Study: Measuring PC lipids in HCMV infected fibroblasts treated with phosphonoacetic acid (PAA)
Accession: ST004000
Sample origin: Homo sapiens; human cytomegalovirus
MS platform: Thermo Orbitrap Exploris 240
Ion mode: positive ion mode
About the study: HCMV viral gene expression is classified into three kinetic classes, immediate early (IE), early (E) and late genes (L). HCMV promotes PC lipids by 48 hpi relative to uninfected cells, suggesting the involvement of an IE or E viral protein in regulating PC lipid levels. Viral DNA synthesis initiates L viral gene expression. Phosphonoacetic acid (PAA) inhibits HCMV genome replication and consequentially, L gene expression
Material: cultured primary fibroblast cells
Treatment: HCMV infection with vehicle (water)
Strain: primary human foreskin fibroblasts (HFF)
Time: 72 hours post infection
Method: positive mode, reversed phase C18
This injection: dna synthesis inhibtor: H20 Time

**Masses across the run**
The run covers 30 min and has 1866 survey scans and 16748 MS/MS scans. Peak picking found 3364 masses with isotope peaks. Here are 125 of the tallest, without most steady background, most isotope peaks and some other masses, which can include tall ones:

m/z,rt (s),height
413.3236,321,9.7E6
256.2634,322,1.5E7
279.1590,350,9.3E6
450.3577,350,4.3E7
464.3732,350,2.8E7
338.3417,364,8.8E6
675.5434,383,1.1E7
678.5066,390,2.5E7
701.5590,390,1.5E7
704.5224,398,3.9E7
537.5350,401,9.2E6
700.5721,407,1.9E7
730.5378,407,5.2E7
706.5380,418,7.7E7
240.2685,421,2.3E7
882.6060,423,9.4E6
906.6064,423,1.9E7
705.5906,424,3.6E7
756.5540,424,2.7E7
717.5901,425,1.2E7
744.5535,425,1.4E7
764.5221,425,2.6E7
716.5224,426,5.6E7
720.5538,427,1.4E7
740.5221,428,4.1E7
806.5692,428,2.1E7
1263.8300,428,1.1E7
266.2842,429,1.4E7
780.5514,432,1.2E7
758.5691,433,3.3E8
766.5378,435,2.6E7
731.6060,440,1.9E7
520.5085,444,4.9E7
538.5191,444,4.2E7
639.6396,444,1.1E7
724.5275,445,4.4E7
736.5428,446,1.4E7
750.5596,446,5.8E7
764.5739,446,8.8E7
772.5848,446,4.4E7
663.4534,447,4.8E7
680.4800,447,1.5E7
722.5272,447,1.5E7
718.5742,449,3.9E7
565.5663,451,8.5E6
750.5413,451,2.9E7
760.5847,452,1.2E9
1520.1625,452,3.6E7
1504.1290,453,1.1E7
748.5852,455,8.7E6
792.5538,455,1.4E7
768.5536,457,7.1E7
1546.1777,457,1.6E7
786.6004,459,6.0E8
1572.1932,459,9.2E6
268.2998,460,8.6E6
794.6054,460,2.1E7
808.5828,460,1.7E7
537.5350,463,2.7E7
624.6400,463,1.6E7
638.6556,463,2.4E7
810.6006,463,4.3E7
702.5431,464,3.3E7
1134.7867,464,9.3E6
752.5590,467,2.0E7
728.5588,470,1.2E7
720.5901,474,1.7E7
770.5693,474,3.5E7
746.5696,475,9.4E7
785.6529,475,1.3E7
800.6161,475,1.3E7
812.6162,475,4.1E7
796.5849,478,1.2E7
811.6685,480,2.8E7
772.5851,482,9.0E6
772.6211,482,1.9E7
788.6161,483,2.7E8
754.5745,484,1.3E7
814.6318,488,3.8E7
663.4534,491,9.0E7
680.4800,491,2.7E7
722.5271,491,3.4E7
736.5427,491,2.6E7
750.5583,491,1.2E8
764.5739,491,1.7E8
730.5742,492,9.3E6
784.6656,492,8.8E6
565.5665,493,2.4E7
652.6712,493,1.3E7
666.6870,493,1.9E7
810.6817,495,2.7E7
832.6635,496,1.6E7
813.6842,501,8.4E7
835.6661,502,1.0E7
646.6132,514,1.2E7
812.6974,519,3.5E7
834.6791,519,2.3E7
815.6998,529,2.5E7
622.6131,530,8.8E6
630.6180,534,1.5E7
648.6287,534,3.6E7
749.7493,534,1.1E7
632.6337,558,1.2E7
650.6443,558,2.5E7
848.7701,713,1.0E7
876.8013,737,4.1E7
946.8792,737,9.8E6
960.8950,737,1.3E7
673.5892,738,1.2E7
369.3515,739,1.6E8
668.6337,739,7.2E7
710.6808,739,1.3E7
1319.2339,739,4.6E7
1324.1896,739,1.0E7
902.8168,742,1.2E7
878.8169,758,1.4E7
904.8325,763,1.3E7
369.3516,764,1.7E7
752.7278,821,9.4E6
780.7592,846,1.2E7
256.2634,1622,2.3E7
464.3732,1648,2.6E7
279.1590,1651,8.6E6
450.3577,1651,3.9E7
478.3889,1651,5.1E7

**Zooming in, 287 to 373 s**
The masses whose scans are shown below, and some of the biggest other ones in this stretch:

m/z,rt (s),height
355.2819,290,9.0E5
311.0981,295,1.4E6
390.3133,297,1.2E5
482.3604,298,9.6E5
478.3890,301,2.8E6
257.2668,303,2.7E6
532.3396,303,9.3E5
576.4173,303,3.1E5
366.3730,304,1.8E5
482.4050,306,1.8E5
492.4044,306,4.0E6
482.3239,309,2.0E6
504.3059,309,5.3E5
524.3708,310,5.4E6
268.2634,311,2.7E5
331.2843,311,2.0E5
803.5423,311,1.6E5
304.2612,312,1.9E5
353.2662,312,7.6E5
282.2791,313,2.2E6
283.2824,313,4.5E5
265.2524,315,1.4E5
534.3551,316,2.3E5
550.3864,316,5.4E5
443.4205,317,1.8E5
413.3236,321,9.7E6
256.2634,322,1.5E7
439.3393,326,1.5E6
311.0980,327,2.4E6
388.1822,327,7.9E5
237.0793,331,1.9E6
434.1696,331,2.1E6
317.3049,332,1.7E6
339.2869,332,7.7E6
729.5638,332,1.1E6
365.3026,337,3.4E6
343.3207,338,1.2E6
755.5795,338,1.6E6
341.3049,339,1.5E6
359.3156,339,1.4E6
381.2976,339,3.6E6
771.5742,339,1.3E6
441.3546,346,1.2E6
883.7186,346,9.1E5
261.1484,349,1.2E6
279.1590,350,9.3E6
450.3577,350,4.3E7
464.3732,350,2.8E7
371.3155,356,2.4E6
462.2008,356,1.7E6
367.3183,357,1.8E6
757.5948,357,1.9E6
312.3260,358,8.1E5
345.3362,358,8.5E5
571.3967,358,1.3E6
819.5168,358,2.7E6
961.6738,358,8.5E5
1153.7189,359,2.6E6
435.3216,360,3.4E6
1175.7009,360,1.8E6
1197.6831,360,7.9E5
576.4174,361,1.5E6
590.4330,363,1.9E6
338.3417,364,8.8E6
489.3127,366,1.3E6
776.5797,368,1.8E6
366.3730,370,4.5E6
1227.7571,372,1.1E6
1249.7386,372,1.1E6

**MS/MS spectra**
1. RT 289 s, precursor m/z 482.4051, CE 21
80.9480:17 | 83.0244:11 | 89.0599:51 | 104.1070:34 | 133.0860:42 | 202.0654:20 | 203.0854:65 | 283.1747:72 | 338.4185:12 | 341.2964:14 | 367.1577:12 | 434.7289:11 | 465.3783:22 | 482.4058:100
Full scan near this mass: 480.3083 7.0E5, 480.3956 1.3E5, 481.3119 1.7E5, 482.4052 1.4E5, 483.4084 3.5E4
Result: Composition C25H56NO7+; not identified further. Estimated probability 0.98. Likely class: Organooxygen compounds.
Fragment ions:
- 482.4058 = precursor
- 465.3783 = C25H53O7+ (NH3 lost)
- 283.1747 = C12H27O7+

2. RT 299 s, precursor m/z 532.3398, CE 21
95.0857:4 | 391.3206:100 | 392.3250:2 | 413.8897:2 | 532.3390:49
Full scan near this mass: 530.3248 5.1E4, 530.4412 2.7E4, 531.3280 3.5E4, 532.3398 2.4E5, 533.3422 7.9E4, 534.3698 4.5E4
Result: LPE 22:3, C27H50NO7P, [M+H]+; lysophosphatidylethanolamine by its class-specific fragments.
Fragment ions:
- 532.3390 = precursor
- 391.3206 = C25H43O3+

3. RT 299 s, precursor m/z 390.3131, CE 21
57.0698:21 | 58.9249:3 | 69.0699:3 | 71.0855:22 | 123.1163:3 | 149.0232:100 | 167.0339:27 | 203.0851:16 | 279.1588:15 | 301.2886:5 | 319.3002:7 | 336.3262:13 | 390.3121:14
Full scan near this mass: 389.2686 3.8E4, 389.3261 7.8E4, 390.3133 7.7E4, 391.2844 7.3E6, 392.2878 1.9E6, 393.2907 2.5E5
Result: Formula candidates: C21H45NO3P+, score 0.11.

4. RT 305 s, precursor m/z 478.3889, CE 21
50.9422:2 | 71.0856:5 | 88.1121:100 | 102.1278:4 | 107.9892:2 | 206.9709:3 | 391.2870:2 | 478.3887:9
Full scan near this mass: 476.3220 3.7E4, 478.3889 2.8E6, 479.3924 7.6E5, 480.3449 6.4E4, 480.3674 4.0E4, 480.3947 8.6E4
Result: Ion formula probably C29H52NO4+. Estimated probability 0.78.
Fragment ions:
- 478.3887 = precursor
- 88.1121 = C5H14N+
- 71.0856 = C5H11+

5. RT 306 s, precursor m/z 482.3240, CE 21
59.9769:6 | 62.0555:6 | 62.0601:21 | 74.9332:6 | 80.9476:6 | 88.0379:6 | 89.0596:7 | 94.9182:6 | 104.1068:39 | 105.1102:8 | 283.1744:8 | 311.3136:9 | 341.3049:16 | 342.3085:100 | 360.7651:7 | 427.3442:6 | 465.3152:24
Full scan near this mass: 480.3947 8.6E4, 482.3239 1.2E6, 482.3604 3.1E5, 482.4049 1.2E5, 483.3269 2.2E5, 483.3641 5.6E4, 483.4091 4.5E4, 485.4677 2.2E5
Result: Ion formula probably C23H49NO7P+.

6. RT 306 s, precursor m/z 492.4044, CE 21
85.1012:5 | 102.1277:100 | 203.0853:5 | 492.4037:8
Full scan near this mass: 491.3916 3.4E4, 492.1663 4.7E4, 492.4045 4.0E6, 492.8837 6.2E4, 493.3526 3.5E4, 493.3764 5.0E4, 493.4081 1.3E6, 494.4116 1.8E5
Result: Tentatively CCCCCCNC(=O)CCC(C)C1CCC2C3C(O)CC4CC(O)CCC4(C)C3CC(O)C12C (C30H53NO4, [M+H]+). Estimated probability 0.51.
Structure candidates for C30H53NO4 [M+H]+, most likely first:
- CCCCCCNC(=O)CCC(C)C1CCC2C3C(O)CC4CC(O)CCC4(C)C3CC(O)C12C (51%)
- CCCCCCNC(=O)CCC(C)C1CCC2C3C(O)C(O)C4CC(O)CCC4(C)C3CCC12C (in silico) (4%)
- something else (45%)
Fragment ions:
- 492.4037 = precursor
- 102.1277 = C6H16N+
- 85.1012 = C6H13+

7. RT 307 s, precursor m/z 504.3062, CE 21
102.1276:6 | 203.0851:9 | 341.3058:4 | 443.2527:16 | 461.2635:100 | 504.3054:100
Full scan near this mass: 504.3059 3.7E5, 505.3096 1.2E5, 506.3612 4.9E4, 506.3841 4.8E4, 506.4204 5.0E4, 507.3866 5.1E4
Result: Lipid LPE 18:0 (C23H48NO7P, [M+Na]+); chains and positions are not fixed. Estimated probability 0.92.
Fragment ions:
- 504.3054 = precursor
- 461.2635 = C21H43NaO7P+ (C2H5N lost)
- 443.2527 = C21H41NaO6P+ (C2H7NO lost)
- 102.1276 = C6H16N+

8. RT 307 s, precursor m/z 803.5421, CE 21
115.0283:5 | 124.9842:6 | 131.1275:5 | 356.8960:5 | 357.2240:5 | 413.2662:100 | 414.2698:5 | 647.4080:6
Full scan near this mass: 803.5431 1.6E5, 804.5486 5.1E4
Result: Ion formula probably C48H76NaO8+. A better scan would help confirm this. Estimated probability 0.90.
Fragment ions:
- 413.2662 = C24H38NaO4+
- 357.2240 = C17H34NaO6+
- 124.9842 = C3H2NaO4+

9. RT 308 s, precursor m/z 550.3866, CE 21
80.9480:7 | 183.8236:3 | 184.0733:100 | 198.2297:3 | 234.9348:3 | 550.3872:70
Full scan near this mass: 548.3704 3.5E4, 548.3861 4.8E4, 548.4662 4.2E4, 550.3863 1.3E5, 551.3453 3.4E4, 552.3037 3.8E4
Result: Likely formula C28H56NO7P ([M+H]+, ion C28H57NO7P+). Estimated probability 0.91. Likely class: Glycerophospholipids.
Fragment ions:
- 550.3872 = precursor
- 184.0733 = C5H15NO4P+

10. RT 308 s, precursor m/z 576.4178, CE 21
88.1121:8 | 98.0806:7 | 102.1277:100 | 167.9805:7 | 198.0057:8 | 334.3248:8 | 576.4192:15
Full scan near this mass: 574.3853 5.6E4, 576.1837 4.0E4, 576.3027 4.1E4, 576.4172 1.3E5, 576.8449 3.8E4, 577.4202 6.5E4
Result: Unknown.

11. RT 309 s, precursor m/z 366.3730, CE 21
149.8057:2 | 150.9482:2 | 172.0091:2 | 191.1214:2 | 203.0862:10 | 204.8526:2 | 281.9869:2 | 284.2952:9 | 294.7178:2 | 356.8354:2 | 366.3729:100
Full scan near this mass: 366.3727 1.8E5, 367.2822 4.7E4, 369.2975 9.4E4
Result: Composition C24H48NO+; not identified further. A better scan would help confirm this.

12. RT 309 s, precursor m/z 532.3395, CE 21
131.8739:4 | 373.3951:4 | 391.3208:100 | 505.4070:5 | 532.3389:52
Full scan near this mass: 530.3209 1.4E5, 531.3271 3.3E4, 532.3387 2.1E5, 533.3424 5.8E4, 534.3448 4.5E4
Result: Ion formula probably C27H51NO7P+. Estimated probability 0.81. Likely class: Glycerophospholipids.
Fragment ions:
- 532.3389 = precursor
- 391.3208 = C25H43O3+

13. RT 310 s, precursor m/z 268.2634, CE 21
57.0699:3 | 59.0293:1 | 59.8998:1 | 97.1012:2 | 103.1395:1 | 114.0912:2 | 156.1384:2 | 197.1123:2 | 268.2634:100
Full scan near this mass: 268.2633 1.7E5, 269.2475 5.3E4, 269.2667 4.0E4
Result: Composition C17H34NO+; not identified further. Estimated probability 0.91.
Fragment ions:
- 268.2634 = precursor
- 156.1384 = C9H18NO+
- 114.0912 = C6H12NO+
- 97.1012 = C7H13+
- 57.0699 = C4H9+

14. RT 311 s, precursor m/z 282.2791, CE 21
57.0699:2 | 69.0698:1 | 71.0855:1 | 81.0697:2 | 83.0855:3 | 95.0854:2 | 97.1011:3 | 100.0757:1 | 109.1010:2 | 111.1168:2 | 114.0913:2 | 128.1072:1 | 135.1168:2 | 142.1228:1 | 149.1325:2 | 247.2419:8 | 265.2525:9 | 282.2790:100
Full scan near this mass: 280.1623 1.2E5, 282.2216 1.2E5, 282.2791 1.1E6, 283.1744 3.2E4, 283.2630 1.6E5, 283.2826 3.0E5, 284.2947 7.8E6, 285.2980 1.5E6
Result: Tentatively the lipid FA 18:1 amide (C18H35NO, [M+H]+). Estimated probability 0.51.
Fragment ions:
- 282.2790 = precursor
- 265.2525 = C18H33O+ (NH3 lost)
- 247.2419 = C18H31+ (H2O + NH3 lost)
- 149.1325 = C11H17+
- 142.1228 = C8H16NO+
- 135.1168 = C10H15+
- 128.1072 = C7H14NO+
- 114.0913 = C6H12NO+
- 111.1168 = C8H15+
- 109.1010 = C8H13+
- 100.0757 = C5H10NO+
- 97.1011 = C7H13+
- 95.0854 = C7H11+
- 83.0855 = C6H11+
- 81.0697 = C6H9+
- 71.0855 = C5H11+
- 69.0698 = C5H9+
- 57.0699 = C4H9+

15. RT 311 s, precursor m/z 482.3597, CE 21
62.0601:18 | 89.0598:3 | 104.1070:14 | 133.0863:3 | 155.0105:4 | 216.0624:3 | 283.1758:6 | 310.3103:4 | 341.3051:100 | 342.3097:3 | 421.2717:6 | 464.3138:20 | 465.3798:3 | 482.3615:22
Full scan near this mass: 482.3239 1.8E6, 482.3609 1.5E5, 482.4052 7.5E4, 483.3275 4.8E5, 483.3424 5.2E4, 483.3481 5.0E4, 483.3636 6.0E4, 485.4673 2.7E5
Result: Tentatively the lipid LPC O-16:0 (C24H52NO6P, [M+H]+). A better scan would help confirm this. Estimated probability 0.64. The spectrum may be mixed.
Fragment ions:
- 482.3615 = precursor
- 341.3051 = C21H41O3+
- 310.3103 = C20H40NO+
- 155.0105 = C3H8O5P+
- 104.1070 = C5H14NO+
- 62.0601 = C2H8NO+

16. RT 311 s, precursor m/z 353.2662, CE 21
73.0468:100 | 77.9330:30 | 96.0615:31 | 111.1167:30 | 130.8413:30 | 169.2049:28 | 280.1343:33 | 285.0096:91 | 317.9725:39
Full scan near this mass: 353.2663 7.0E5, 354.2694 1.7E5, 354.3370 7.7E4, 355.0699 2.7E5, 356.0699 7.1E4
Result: Reads as siloxane background ion. A better scan would help confirm this. Estimated probability 0.93.

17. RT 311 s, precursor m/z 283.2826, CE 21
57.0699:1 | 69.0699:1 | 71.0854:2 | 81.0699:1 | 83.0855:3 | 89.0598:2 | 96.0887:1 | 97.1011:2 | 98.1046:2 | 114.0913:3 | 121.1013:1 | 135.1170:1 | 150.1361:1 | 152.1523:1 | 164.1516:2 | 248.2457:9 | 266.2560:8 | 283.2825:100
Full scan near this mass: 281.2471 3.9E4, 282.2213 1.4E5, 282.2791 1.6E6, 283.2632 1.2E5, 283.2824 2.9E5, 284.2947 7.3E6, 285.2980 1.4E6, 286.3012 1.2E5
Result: Composition C18H36NO+; not identified further. The selected precursor is its M+1 isotope peak.

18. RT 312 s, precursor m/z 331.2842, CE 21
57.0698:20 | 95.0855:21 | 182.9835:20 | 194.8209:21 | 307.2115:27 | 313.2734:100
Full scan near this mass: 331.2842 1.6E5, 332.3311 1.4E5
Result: Tentatively the lipid MG 16:0 (C19H38O4, [M+H]+). Estimated probability 0.52.
Fragment ions:
- 313.2734 = C19H37O3+ (H2O lost)
- 95.0855 = C7H11+
- 57.0698 = C4H9+

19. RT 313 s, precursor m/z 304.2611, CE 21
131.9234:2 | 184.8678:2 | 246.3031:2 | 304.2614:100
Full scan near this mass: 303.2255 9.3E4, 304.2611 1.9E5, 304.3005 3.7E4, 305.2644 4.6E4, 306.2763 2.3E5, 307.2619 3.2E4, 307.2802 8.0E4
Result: Elutes with scan 14, and the two masses fit one molecule, C18H35NO, as [M+H]+ there and [M+Na]+ here. The ion is then C18H35NNaO+.

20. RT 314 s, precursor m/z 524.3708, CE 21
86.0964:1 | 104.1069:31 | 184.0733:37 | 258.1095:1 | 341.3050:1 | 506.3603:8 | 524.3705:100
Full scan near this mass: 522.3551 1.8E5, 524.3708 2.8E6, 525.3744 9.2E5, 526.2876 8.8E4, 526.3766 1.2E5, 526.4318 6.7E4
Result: lysophosphatidylcholine; LPC 18:0; C26H54NO7P; [M+H]+.
Fragment ions:
- 524.3705 = precursor
- 506.3603 = C26H53NO6P+ (H2O lost)
- 184.0733 = C5H15NO4P+
- 104.1069 = C5H14NO+

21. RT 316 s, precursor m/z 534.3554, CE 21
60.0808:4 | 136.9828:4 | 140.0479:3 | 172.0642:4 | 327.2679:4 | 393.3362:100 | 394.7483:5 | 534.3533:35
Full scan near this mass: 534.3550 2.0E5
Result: LPE 22:2, C27H52NO7P, [M+H]+; lysophosphatidylethanolamine by its class-specific fragments.
Fragment ions:
- 534.3533 = precursor
- 393.3362 = C25H45O3+

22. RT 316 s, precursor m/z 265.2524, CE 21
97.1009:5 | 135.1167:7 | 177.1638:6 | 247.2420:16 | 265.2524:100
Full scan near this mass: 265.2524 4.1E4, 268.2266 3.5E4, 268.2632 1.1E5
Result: Appears at about the same time as scan 14, and together they fit one molecule, C18H35NO, as [M+H]+ there and [M+H-NH3]+ here. From this scan alone: Tentatively the lipid FA 18:1 (C18H34O2, [M+H-H2O]+). Estimated probability 0.62.
Fragment ions:
- 265.2524 = precursor
- 247.2420 = C18H31+ (H2O lost)
- 177.1638 = C13H21+ (C5H12O lost)
- 135.1167 = C10H15+
- 97.1009 = C7H13+

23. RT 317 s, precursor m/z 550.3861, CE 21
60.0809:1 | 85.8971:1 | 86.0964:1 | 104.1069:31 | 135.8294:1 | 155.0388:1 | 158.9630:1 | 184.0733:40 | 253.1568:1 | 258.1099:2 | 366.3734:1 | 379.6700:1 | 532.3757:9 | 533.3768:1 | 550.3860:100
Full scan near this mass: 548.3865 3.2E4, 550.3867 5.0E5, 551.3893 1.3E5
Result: LPC 20:1, C28H56NO7P, [M+H]+; lysophosphatidylcholine by its class-specific fragments. Double-bond position and branching are not determined.
Fragment ions:
- 550.3860 = precursor
- 532.3757 = C28H55NO6P+ (H2O lost)
- 184.0733 = C5H15NO4P+
- 104.1069 = C5H14NO+

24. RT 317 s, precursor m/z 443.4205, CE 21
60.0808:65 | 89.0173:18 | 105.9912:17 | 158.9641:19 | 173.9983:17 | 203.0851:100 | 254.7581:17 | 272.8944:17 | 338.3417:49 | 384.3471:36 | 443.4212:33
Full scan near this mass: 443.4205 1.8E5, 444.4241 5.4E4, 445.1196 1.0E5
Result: Ion formula probably C26H55N2O3+.

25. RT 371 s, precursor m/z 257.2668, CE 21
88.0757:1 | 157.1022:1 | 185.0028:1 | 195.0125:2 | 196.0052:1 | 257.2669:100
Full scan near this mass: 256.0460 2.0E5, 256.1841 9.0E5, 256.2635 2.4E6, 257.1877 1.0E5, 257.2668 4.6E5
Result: Ion formula probably C16H34NO+. The selected precursor is its M+1 isotope peak.

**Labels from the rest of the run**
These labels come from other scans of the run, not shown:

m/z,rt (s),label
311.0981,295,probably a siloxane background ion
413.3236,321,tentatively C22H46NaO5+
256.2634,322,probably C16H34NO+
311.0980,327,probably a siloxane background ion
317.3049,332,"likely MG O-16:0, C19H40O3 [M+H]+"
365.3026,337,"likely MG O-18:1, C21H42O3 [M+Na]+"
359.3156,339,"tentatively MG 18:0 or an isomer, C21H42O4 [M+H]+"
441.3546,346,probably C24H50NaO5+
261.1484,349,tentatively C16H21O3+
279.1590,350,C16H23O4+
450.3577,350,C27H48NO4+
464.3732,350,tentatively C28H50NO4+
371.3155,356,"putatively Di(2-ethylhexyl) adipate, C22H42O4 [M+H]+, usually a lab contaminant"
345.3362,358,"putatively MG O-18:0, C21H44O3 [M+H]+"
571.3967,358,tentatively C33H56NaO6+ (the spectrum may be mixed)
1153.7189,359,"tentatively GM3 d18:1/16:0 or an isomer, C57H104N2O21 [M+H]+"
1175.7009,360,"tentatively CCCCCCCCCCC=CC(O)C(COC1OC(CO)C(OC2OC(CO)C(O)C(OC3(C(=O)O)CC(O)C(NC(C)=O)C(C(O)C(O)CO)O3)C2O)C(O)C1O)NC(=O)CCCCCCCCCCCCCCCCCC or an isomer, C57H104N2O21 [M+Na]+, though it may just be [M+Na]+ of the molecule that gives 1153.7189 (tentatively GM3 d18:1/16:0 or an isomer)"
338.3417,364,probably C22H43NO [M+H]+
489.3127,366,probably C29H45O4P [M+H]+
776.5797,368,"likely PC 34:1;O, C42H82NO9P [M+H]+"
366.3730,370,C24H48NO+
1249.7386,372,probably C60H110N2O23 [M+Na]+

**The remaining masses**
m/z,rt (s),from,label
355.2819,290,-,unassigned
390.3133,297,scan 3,unassigned
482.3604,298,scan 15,"tentatively LPC O-16:0, C24H52NO6P [M+H]+ (the spectrum may be mixed)"
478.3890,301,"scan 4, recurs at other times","tentatively C29H52NO4+ (perhaps background, or a peak's tail)"
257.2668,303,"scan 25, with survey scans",probably an isotope peak of 256.2634
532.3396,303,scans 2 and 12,"LPE 22:3, C27H50NO7P [M+H]+"
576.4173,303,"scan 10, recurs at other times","unassigned (perhaps background, or a peak's tail)"
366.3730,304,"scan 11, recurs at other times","probably C24H48NO+ (perhaps background, or a peak's tail)"
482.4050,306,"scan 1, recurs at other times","C25H56NO7+ (perhaps background, or a peak's tail)"
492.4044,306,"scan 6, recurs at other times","tentatively CCCCCCNC(=O)CCC(C)C1CCC2C3C(O)CC4CC(O)CCC4(C)C3CC(O)C12C, C30H53NO4 [M+H]+ (perhaps background, or a peak's tail)"
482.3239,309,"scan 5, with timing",probably [M+H]+ of the molecule that gives 504.3059 (LPE 18:0)
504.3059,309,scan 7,"LPE 18:0, C23H48NO7P [M+Na]+"
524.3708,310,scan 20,"LPC 18:0, C26H54NO7P [M+H]+"
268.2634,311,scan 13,C17H34NO+
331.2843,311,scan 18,"tentatively MG 16:0, C19H38O4 [M+H]+"
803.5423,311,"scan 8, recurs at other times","tentatively C48H76NaO8+ (perhaps background, or a peak's tail)"
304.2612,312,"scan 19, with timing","probably [M+Na]+ of the molecule that gives 282.2791 (tentatively FA 18:1 amide), usually a lab contaminant"
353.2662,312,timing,probably [M+Na]+ of the molecule that gives 331.2843 (tentatively MG 16:0)
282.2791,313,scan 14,"tentatively FA 18:1 amide, C18H35NO [M+H]+, usually a lab contaminant"
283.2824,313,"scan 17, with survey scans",probably an isotope peak of 282.2791
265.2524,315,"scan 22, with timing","tentatively FA 18:1, C18H34O2 [M+H-H2O]+, though it may just be [M+H-NH3]+ of the molecule that gives 282.2791 (tentatively FA 18:1 amide), usually a lab contaminant"
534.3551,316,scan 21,"LPE 22:2, C27H52NO7P [M+H]+"
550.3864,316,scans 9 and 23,"LPC 20:1, C28H56NO7P [M+H]+"
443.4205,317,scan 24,tentatively C26H55N2O3+
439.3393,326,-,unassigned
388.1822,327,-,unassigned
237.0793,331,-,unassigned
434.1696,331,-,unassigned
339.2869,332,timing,probably [M+Na]+ of the molecule that gives 317.3049 (likely MG O-16:0)
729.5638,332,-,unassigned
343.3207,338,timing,probably [M+H]+ of the molecule that gives 365.3026 (likely MG O-18:1)
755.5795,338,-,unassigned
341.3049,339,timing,probably [M+H-H2O]+ of the molecule that gives 359.3156 (tentatively MG 18:0 or an isomer)
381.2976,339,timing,probably [M+Na]+ of the molecule that gives 359.3156 (tentatively MG 18:0 or an isomer)
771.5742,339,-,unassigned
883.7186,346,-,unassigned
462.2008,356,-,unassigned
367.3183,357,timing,probably [M+Na]+ of the molecule that gives 345.3362 (putatively MG O-18:0)
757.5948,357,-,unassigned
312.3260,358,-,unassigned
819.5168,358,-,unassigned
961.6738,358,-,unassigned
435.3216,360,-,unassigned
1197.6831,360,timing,probably [M+2Na-H]+ of the molecule that gives 1153.7189 (tentatively GM3 d18:1/16:0 or an isomer)
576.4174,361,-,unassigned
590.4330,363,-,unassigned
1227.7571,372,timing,probably [M+H]+ of the molecule that gives 1249.7386 (C60H110N2O23)

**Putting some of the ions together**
- At 309 s, 2 masses probably come from one molecule, LPE 18:0 (C23H48NO7P): 504.3059 [M+Na]+ and 482.3239 [M+H]+.
- At 311 s, 2 masses probably come from one molecule, tentatively MG 16:0 (C19H38O4): 331.2843 [M+H]+ and 353.2662 [M+Na]+.
- At 313 s, 2 masses probably come from one molecule, tentatively FA 18:1 amide (C18H35NO), usually a lab contaminant: 282.2791 [M+H]+ and 304.2612 [M+Na]+.
- At 332 s, 2 masses probably come from one molecule, likely MG O-16:0 (C19H40O3): 317.3049 [M+H]+ and 339.2869 [M+Na]+.
- At 337 s, 2 masses probably come from one molecule, likely MG O-18:1 (C21H42O3): 365.3026 [M+Na]+ and 343.3207 [M+H]+.
- At 339 s, 3 masses probably come from one molecule, tentatively MG 18:0 or an isomer (C21H42O4): 359.3156 [M+H]+, 381.2976 [M+Na]+ and 341.3049 [M+H-H2O]+.
- At 358 s, 2 masses probably come from one molecule, putatively MG O-18:0 (C21H44O3): 345.3362 [M+H]+ and 367.3183 [M+Na]+.
- At 359 s, 2 masses probably come from one molecule, tentatively GM3 d18:1/16:0 or an isomer (C57H104N2O21): 1153.7189 [M+H]+ and 1197.6831 [M+2Na-H]+.
- At 372 s, 2 masses probably come from one molecule, C60H110N2O23: 1249.7386 [M+Na]+ and 1227.7571 [M+H]+.